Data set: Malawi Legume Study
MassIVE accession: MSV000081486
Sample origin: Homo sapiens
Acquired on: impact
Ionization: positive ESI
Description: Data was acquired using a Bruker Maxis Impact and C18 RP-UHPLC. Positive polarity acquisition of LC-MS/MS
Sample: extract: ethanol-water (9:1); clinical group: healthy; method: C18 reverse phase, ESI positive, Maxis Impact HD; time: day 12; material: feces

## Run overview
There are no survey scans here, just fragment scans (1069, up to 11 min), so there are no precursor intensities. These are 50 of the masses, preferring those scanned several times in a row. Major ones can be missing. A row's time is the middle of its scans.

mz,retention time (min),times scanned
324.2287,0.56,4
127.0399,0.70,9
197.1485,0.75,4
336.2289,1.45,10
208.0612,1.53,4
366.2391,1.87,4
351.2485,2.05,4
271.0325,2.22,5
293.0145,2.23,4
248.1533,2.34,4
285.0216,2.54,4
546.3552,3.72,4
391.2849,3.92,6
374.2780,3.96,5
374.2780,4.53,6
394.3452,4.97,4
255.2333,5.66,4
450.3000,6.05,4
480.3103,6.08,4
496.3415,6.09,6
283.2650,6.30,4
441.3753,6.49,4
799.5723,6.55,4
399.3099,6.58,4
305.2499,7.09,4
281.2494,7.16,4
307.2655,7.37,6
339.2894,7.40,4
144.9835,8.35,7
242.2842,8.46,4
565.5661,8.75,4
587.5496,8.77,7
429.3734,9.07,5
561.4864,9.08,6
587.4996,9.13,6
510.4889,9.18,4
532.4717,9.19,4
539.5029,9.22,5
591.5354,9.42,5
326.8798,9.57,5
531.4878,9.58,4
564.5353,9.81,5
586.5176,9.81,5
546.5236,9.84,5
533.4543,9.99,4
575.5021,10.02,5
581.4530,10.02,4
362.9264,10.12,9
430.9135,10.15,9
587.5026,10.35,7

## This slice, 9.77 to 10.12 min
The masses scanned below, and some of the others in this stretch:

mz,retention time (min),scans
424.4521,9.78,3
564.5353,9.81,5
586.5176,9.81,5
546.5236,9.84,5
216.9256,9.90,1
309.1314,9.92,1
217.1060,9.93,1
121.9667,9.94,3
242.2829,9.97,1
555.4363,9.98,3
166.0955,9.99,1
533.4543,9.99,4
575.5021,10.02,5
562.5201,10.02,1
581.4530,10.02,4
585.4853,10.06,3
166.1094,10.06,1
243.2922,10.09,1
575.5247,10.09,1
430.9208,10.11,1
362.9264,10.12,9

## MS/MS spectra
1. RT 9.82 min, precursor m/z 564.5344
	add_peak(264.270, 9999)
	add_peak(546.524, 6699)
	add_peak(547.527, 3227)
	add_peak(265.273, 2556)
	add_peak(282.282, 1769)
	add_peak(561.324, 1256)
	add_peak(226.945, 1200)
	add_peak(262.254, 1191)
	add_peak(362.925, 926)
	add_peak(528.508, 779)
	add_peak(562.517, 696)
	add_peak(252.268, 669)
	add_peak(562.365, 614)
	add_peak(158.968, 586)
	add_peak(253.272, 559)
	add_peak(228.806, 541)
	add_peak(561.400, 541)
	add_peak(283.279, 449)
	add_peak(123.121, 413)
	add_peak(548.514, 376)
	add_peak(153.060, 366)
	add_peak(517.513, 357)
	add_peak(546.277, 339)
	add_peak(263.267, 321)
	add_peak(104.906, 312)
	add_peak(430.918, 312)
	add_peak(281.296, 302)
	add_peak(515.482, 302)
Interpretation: The fragments point to ceramide: Cer 18:1;O2/18:1, C36H69NO3, [M+H]+.
Peak assignments: 546.524 = C36H68NO2+; 282.282 = C18H36NO+; 264.270 = C18H34N+; 262.254 = C18H32N+; 252.268 = C17H34N+

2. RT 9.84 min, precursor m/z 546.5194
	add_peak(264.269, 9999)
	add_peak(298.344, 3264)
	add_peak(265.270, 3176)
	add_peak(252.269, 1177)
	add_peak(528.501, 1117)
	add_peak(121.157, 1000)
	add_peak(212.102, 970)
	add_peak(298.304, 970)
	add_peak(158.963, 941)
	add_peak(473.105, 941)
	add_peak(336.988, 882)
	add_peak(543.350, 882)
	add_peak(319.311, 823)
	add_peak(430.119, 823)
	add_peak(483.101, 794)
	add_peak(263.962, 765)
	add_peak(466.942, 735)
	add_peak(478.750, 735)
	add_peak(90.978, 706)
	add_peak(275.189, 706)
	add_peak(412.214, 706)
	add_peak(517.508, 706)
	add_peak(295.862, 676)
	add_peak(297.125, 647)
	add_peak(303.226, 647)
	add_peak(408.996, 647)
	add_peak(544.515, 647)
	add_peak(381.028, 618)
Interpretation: Elutes with scan 1, and the two masses fit one molecule, C36H69NO3, as [M+H]+ there and [M+H-H2O]+ here. So this ion is probably C36H68NO2+.
Peak assignments: 264.269 = C18H34N+; 252.269 = C17H34N+

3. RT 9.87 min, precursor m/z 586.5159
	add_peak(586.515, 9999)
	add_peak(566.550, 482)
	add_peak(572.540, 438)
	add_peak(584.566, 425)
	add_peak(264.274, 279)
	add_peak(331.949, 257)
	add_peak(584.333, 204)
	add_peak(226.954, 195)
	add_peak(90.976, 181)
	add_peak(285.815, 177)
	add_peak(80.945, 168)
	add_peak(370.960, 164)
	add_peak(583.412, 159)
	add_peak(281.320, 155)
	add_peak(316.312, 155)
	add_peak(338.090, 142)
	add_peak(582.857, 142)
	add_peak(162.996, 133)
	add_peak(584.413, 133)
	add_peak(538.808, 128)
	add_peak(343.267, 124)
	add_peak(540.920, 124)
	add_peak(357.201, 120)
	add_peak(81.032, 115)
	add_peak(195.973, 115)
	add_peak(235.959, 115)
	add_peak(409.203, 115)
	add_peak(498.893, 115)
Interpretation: Comes out with scan 1, and the two masses fit one molecule, C36H69NO3, as [M+H]+ there and [M+Na]+ here. That would make the ion C36H69NNaO3+.

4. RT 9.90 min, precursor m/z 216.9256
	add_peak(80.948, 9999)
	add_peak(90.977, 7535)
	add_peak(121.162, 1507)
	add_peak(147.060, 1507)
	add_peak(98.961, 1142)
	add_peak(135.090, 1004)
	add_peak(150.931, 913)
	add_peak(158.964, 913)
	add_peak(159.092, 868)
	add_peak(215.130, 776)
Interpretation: Likely inorganic or metal-containing ion. (p = 0.80)

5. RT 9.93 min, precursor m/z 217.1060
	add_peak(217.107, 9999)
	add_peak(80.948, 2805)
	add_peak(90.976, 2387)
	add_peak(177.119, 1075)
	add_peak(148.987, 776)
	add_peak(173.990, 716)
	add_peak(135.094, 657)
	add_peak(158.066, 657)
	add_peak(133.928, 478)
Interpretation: Likely inorganic or metal-containing ion. A better scan would help confirm this. (p = 0.54)

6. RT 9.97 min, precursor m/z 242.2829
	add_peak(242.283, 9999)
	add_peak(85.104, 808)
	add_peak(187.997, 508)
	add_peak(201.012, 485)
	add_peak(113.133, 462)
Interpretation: Best ion formula, uncertain: C16H36N+.

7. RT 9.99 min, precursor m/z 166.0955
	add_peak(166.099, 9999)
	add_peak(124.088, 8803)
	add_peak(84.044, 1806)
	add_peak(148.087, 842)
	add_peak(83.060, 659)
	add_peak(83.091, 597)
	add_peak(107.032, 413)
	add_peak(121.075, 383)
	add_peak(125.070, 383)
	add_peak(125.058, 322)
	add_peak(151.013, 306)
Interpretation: Tentative formulas, best first: C6H13N3NaO+ 0.11.

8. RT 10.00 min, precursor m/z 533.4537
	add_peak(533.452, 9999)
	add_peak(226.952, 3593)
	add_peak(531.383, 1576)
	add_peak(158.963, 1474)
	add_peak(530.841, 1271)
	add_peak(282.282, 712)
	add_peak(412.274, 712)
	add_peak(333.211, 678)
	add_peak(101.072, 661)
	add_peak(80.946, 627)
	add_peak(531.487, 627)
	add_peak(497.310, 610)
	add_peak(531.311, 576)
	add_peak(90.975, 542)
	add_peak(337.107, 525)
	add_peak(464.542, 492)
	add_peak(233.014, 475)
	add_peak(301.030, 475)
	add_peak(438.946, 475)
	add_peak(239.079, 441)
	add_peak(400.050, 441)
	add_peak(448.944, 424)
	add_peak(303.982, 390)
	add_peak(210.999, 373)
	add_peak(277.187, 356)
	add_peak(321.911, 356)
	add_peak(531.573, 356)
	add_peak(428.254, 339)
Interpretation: Ion formula C32H62NaO4+; adduct and structure open. This ion alone may not settle the call.

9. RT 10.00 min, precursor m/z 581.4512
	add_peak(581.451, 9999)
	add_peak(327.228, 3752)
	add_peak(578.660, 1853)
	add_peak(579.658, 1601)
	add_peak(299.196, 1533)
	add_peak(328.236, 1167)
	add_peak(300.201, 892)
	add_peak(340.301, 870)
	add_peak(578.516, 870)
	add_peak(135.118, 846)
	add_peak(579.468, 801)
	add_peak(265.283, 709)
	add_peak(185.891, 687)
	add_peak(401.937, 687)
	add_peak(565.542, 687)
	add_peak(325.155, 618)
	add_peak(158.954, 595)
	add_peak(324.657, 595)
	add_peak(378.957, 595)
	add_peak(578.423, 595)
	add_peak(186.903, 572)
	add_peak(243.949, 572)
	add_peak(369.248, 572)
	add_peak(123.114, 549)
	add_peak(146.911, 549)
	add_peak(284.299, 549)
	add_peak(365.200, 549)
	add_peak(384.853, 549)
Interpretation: Best ion formula, uncertain: C36H62NaO4+. A better scan would help confirm this.

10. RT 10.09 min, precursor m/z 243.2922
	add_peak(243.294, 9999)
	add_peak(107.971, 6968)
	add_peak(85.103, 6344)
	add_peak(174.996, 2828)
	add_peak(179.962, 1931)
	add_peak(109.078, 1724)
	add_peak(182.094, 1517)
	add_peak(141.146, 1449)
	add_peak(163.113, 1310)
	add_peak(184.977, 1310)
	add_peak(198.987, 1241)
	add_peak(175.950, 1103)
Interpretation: Not annotated.

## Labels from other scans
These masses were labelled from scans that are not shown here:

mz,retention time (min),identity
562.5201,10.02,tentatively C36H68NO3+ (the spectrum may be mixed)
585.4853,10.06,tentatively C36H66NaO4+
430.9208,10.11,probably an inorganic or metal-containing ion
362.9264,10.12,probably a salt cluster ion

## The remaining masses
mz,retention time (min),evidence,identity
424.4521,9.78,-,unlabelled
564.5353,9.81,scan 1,"Cer 18:1;O2/18:1, C36H69NO3 [M+H]+"
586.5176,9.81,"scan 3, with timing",probably [M+Na]+ of the molecule that gives 564.5353 (Cer 18:1;O2/18:1)
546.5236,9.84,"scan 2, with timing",probably [M+H-H2O]+ of the molecule that gives 564.5353 (Cer 18:1;O2/18:1)
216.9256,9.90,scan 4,probably an inorganic or metal-containing ion
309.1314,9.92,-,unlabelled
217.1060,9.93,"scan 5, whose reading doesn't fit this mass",unlabelled
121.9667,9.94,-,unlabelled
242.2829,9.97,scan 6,tentatively C16H36N+
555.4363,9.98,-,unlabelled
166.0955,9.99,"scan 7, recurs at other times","unlabelled (perhaps background, or a peak's tail)"
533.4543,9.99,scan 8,probably C32H62NaO4+
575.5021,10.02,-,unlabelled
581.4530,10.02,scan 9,tentatively C36H62NaO4+
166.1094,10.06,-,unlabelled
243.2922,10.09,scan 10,unlabelled
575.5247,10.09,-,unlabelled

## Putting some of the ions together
- At 9.81 min, 3 masses probably come from one molecule, Cer 18:1;O2/18:1 (C36H69NO3): 564.5353 [M+H]+, 586.5176 [M+Na]+ and 546.5236 [M+H-H2O]+.